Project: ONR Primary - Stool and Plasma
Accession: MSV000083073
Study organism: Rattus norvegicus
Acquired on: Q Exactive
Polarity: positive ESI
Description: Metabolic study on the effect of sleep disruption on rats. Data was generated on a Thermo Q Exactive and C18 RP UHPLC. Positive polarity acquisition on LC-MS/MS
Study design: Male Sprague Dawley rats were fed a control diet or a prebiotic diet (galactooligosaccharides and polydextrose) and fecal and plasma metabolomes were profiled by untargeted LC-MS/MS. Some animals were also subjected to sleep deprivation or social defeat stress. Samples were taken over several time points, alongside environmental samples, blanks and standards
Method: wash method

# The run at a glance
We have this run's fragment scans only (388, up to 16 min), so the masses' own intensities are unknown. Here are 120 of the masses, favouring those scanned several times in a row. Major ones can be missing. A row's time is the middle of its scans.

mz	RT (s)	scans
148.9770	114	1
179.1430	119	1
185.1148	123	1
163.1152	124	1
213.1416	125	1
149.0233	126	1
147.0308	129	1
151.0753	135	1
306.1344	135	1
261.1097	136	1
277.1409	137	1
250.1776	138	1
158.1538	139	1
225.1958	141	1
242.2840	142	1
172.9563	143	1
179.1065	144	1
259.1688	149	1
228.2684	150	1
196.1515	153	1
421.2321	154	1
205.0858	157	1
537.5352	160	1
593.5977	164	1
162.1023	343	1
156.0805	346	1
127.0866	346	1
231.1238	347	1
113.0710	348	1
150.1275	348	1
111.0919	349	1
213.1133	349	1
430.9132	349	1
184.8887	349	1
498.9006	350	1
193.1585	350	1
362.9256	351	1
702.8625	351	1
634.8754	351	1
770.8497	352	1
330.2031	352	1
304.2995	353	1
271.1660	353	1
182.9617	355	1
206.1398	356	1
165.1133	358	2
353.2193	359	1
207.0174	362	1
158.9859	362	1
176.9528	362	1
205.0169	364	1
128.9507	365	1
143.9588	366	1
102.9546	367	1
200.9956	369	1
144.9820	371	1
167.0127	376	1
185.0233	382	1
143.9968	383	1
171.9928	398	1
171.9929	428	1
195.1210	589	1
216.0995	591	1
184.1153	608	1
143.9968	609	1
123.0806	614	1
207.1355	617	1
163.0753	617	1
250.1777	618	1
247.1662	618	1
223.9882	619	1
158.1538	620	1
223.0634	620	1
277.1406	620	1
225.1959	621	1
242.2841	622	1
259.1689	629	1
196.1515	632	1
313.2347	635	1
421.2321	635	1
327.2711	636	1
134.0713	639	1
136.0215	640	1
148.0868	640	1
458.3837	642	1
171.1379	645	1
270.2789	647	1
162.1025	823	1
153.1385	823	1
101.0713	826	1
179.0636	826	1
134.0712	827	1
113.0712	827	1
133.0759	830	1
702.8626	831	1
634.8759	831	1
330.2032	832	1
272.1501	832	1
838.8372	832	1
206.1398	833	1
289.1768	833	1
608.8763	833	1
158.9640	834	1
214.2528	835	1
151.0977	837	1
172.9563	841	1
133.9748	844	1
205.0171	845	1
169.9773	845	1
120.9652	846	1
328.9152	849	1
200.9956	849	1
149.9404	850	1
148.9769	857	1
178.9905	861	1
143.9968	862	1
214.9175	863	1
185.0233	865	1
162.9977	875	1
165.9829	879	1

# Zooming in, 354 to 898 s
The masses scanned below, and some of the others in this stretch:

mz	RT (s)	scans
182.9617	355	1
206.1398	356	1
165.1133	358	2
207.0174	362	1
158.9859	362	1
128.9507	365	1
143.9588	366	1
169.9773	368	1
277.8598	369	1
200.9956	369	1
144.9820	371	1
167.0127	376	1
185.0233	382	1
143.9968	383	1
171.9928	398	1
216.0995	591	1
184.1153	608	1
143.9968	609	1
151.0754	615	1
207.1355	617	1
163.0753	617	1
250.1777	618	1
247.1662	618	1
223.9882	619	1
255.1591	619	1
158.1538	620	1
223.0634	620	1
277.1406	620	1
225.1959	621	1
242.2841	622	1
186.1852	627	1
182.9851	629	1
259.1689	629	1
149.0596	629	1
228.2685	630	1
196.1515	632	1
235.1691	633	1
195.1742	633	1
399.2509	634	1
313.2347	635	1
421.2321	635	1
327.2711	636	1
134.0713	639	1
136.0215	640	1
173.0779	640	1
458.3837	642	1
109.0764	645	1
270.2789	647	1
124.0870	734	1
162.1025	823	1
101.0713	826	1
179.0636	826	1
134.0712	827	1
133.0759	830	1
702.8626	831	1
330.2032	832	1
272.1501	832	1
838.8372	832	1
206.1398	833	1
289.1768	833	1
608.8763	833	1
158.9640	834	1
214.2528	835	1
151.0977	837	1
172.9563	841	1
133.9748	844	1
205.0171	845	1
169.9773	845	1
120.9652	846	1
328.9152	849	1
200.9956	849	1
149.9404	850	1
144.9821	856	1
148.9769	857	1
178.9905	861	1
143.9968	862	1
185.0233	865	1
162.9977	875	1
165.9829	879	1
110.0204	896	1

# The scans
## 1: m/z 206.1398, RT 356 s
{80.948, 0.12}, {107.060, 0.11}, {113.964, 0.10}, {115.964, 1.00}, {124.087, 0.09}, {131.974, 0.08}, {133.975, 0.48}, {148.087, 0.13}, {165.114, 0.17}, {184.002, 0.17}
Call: Ion formula probably C10H16N5+. This scan alone may not settle the call. Much of the strong signal is not assigned to this ion.

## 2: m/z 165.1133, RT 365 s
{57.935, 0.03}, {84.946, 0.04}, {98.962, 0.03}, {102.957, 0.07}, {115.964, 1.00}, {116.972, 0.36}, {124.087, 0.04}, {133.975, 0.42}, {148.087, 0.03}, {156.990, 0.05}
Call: Ion formula C8H13N4+; adduct and structure open. This ion alone may not settle the call. Much of the strong signal is not assigned to this ion.

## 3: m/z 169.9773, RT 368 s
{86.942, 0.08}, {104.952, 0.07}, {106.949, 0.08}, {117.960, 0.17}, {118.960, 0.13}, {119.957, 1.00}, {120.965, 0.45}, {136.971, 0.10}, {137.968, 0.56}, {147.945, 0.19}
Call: Likely inorganic or metal-containing ion. (p = 0.80)

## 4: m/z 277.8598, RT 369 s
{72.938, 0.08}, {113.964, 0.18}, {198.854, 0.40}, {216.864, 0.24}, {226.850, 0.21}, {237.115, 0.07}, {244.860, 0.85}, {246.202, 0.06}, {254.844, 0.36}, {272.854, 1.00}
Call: Likely inorganic or metal-containing ion. (p = 0.80)

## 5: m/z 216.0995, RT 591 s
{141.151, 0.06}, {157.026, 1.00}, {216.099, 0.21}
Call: Ion formula probably C11H15NNaO2+. This scan alone may not settle the call. (p = 0.87).
Fragment ions:
  216.099: precursor
  157.026: C8H6NaO2+

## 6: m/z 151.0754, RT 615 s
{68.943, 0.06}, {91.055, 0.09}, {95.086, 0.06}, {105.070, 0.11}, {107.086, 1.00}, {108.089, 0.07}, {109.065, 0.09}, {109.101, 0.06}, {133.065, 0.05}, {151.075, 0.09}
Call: Likely formula C9H10O2 ([M+H]+, ion C9H11O2+). (p = 0.95). Likely class: Benzene and substituted derivatives.
Ranked candidates for C9H10O2 [M+H]+:
  3,4-Dimethylbenzoic acid, Cc1ccc(C(=O)O)cc1C (0.12)
  Hydrocinnamic acid, O=C(O)CCc1ccccc1 (0.09)
  3,5-dimethylbenzoic acid, Cc1cc(C)cc(C(=O)O)c1 (0.08)
  2,3-dimethylbenzoic acid, Cc1cccc(C(=O)O)c1C (0.07)
  2,4-dimethylbenzoic acid, Cc1ccc(C(=O)O)c(C)c1 (0.05)
  other (0.59)
Fragment ions:
  151.075: precursor
  133.065: C9H9O+
  109.065: C7H9O+
  107.086: C8H11+
  105.070: C8H9+
  95.086: C7H11+
  91.055: C7H7+

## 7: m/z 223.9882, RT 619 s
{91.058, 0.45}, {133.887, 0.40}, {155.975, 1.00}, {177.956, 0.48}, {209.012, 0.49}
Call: Likely inorganic or metal-containing ion. (p = 0.65)

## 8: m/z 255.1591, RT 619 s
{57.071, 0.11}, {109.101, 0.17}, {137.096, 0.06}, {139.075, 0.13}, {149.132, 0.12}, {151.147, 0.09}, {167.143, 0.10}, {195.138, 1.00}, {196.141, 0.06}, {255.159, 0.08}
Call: Likely formula C14H22O4 ([M+H]+, ion C14H23O4+). (p = 0.91).
Fragment ions:
  255.159: precursor
  195.138: C12H19O2+
  167.143: C11H19O+
  151.147: C11H19+
  149.132: C11H17+
  139.075: C8H11O2+
  137.096: C9H13O+
  109.101: C8H13+
  57.071: C4H9+

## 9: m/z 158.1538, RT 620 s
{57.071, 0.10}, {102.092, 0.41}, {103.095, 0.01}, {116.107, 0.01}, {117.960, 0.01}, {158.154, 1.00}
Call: Likely formula C9H19NO ([M+H]+, ion C9H20NO+). (p = 0.98).
Fragment ions:
  158.154: precursor
  102.092: C5H12NO+
  57.071: C4H9+

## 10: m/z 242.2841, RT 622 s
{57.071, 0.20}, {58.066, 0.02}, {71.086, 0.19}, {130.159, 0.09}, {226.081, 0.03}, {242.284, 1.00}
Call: Ion formula C16H36N+; adduct and structure open. (p = 1.00). Likely class: Organonitrogen compounds.
Fragment ions:
  242.284: precursor
  130.159: C8H20N+
  71.086: C5H11+
  58.066: C3H8N+
  57.071: C4H9+

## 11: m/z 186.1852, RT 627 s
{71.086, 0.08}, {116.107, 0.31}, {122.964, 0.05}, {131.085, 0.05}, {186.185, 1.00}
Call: Likely formula C11H23NO ([M+H]+, ion C11H24NO+). (p = 0.99).
Ranked candidates for C11H23NO [M+H]+:
  CCC(C)CNC(=O)C(C)C(C)C (in silico) (0.15)
  3-methyl-N-(2-methylbutyl)pentanamide, CCC(C)CNC(=O)CC(C)CC (0.09)
  N-[(2S)-2-methylbutyl]hexanamide, CCCCCC(=O)NCC(C)CC (0.05)
  N-pentylhexanamide, CCCCCNC(=O)CCCCC (0.03)
  other (0.68)
Fragment ions:
  186.185: precursor
  116.107: C6H14NO+
  71.086: C5H11+

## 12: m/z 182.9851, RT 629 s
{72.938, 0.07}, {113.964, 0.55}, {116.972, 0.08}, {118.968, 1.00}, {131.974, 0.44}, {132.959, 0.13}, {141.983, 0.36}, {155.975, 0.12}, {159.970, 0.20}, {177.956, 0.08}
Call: Likely inorganic or metal-containing ion. (p = 0.80)

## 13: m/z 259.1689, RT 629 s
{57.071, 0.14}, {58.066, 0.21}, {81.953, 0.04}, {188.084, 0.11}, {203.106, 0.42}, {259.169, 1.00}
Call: Ion formula probably C17H23O2+. This ion alone may not settle the call. (p = 0.59).
Fragment ions:
  259.169: precursor
  203.106: C13H15O2+
  188.084: C12H12O2+•
  57.071: C4H9+

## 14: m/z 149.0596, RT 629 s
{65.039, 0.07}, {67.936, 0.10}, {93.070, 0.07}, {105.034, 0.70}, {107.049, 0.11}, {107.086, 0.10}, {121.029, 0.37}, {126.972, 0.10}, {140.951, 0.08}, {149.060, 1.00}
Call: Ion formula C9H9O2+; adduct and structure open. (p = 0.99).
Fragment ions:
  149.060: precursor
  121.029: C7H5O2+
  107.049: C7H7O+
  105.034: C7H5O+
  93.070: C7H9+
  65.039: C5H5+

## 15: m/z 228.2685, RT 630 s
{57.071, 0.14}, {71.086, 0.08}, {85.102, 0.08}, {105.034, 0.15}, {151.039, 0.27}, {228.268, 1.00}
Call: Ion formula C15H34N+; adduct and structure open.

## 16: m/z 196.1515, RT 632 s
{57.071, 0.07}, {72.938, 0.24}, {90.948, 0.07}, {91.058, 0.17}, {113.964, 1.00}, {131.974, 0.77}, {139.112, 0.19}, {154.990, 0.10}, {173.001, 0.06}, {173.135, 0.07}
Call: No annotation.

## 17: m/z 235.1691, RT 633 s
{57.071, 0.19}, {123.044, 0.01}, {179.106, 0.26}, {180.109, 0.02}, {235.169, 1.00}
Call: [M+H]+ of C15H22O2; a weak lead is 3,5-Ditert-butyl-4-hydroxybenzaldehyde, CC(C)(C)c1cc(C=O)cc(C(C)(C)C)c1O or something close to it. (p = 0.59).
Ranked candidates for C15H22O2 [M+H]+:
  3,5-Ditert-butyl-4-hydroxybenzaldehyde, CC(C)(C)c1cc(C=O)cc(C(C)(C)C)c1O (0.45)
  3,5-Di-tert-butylsalicylaldehyde, CC(C)(C)c1cc(C=O)c(O)c(C(C)(C)C)c1 (0.06)
  other (0.49)
Fragment ions:
  235.169: precursor
  179.106: C11H15O2+
  123.044: C7H7O2+
  57.071: C4H9+

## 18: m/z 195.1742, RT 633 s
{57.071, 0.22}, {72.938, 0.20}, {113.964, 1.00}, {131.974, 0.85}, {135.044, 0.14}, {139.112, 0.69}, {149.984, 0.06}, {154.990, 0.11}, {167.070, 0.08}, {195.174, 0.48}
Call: Ion formula C13H23O+; adduct and structure open. This scan alone may not settle the call. Much of the strong signal is not assigned to this ion.

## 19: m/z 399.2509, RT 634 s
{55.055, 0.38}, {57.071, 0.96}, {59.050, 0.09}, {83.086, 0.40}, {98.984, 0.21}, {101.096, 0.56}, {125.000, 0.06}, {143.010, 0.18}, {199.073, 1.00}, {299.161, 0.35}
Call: Tri(butoxyethyl)phosphate, CCCCOCCOP(=O)(OCCOCCCC)OCCOCCCC or a close isomer (C18H39O7P, [M+H]+). (p = 0.96).
Ranked candidates for C18H39O7P [M+H]+:
  Tri(butoxyethyl)phosphate, CCCCOCCOP(=O)(OCCOCCCC)OCCOCCCC (0.48)
  other (0.52)
Fragment ions:
  299.161: C12H28O6P+
  199.073: C6H16O5P+
  143.010: C2H8O5P+
  125.000: C2H6O4P+
  101.096: C6H13O+
  98.984: H4O4P+
  83.086: C6H11+
  59.050: C3H7O+
  57.071: C4H9+
  55.055: C4H7+

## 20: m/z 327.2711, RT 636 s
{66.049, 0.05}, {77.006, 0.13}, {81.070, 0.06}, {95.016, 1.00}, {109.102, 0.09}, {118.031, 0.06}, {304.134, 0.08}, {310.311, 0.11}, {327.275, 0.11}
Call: No annotation.

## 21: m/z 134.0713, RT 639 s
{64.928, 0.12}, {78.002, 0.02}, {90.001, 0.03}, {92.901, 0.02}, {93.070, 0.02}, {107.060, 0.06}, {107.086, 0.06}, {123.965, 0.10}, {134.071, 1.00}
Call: Ion formula C7H8N3+; adduct and structure open. This scan alone may not settle the call.

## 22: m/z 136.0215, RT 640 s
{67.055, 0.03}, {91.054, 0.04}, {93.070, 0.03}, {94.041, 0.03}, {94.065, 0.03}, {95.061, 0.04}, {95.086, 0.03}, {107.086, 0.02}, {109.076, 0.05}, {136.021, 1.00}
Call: Ion formula probably C7H6NS+. The call may need more than this one scan.

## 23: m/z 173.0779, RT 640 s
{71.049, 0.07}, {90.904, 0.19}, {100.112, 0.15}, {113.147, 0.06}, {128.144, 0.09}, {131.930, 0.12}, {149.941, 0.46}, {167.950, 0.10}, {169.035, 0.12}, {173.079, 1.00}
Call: No annotation.

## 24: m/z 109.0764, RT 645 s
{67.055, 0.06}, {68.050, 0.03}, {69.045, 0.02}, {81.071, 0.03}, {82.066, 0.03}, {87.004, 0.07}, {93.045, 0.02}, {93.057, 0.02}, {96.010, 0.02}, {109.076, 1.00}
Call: Ion formula C6H9N2+; adduct and structure open. (p = 1.00).
Fragment ions:
  109.076: precursor
  93.057: C6H7N+•
  93.045: C5H5N2+
  82.066: C5H8N+
  69.045: C3H5N2+
  68.050: C4H6N+
  67.055: C5H7+

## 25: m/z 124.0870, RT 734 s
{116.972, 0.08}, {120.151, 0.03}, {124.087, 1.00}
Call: Ion formula probably C6H10N3+. This scan alone may not settle the call.

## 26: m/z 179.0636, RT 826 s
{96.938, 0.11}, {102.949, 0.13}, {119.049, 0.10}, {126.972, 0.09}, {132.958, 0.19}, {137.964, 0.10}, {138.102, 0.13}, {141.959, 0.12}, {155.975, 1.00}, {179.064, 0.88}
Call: Unassigned.

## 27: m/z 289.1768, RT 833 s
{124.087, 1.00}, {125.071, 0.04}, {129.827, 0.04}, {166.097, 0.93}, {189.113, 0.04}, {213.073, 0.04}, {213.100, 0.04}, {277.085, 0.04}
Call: Likely formula C14H20N6O ([M+H]+, ion C14H21N6O+). (p = 0.88).
Fragment ions:
  189.113: C10H13N4+
  166.097: C8H12N3O+
  125.071: C6H9N2O+
  124.087: C6H10N3+

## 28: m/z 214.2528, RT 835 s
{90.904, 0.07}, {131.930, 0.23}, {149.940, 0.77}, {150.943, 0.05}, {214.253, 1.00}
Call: Ion formula probably C14H32N+.

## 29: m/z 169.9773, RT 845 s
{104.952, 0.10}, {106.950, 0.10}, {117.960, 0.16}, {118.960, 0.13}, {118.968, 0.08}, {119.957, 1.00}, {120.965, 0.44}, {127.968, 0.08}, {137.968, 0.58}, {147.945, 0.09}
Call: Likely inorganic or metal-containing ion. (p = 0.80)

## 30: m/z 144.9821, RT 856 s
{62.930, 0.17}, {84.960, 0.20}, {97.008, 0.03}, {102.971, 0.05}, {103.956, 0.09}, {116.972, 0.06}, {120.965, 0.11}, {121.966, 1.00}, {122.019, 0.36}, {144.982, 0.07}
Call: Likely inorganic or metal-containing ion. (p = 0.80)

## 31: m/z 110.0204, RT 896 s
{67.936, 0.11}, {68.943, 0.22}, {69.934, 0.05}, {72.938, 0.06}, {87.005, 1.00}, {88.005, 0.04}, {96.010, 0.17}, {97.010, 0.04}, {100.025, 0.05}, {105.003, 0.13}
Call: Likely inorganic or metal-containing ion. This scan alone may not settle the call. (p = 0.90)

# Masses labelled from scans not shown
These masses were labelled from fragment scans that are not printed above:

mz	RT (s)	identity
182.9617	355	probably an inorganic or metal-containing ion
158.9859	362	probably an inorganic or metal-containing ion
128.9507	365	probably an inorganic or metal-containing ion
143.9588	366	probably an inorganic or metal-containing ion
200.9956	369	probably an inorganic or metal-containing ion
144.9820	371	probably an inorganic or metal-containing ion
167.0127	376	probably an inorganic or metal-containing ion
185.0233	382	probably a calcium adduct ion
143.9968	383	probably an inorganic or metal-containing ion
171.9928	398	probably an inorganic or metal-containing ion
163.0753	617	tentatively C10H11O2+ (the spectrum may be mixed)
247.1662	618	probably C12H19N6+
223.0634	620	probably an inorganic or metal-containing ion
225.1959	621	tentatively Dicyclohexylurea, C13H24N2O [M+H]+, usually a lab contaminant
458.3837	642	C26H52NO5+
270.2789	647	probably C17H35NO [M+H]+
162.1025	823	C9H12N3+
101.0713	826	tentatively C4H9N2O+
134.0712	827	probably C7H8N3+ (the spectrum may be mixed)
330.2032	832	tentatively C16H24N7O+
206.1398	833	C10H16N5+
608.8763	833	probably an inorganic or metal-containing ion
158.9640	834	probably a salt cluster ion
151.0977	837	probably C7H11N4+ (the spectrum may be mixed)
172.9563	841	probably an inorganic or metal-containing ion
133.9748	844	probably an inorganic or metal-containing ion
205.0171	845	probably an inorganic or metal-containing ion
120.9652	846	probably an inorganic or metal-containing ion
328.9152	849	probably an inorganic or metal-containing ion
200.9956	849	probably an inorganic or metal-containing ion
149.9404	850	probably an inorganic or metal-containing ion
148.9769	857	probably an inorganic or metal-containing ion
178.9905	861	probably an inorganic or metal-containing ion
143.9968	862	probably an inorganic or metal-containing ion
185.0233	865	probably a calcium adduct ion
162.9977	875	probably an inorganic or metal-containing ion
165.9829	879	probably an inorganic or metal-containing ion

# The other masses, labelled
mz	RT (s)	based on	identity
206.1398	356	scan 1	tentatively C10H16N5+ (the spectrum may be mixed)
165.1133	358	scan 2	probably C8H13N4+ (the spectrum may be mixed)
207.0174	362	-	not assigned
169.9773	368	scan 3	probably an inorganic or metal-containing ion
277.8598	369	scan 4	probably an inorganic or metal-containing ion
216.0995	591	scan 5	tentatively C11H15NNaO2+
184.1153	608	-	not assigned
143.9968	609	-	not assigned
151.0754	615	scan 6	probably C9H10O2 [M+H]+
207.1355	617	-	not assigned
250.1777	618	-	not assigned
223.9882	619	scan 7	probably an inorganic or metal-containing ion
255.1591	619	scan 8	probably C14H22O4 [M+H]+
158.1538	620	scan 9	probably C9H19NO [M+H]+
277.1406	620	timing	probably [M+Na]+ of the molecule that gives 255.1591 (C14H22O4)
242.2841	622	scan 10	C16H36N+
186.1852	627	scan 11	probably C11H23NO [M+H]+
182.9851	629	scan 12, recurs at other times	probably an inorganic or metal-containing ion (perhaps background, or a peak's tail)
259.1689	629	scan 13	tentatively C17H23O2+
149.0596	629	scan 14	C9H9O2+
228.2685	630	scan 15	probably C15H34N+
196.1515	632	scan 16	not assigned
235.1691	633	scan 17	tentatively 3,5-Ditert-butyl-4-hydroxybenzaldehyde or an isomer, C15H22O2 [M+H]+, usually a lab contaminant
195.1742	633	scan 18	probably C13H23O+ (the spectrum may be mixed)
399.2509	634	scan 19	Tri(butoxyethyl)phosphate or an isomer, C18H39O7P [M+H]+, usually a lab contaminant
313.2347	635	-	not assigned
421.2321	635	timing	probably [M+Na]+ of the molecule that gives 399.2509 (Tri(butoxyethyl)phosphate or an isomer), usually a lab contaminant
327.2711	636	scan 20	not assigned
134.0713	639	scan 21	probably C7H8N3+
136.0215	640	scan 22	tentatively C7H6NS+
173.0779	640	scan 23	not assigned
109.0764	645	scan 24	C6H9N2+
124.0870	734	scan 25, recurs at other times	tentatively C6H10N3+ (perhaps background, or a peak's tail)
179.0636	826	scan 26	not assigned
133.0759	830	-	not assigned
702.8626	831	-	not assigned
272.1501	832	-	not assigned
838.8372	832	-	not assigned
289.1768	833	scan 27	probably C14H20N6O [M+H]+
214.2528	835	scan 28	tentatively C14H32N+
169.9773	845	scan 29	probably an inorganic or metal-containing ion
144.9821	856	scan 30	probably an inorganic or metal-containing ion
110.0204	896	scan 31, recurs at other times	probably an inorganic or metal-containing ion (perhaps background, or a peak's tail)

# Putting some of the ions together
- At 619 s, 2 masses probably come from one molecule, C14H22O4: 255.1591 [M+H]+ and 277.1406 [M+Na]+.
- At 634 s, 2 masses probably come from one molecule, Tri(butoxyethyl)phosphate or an isomer (C18H39O7P), usually a lab contaminant: 399.2509 [M+H]+ and 421.2321 [M+Na]+.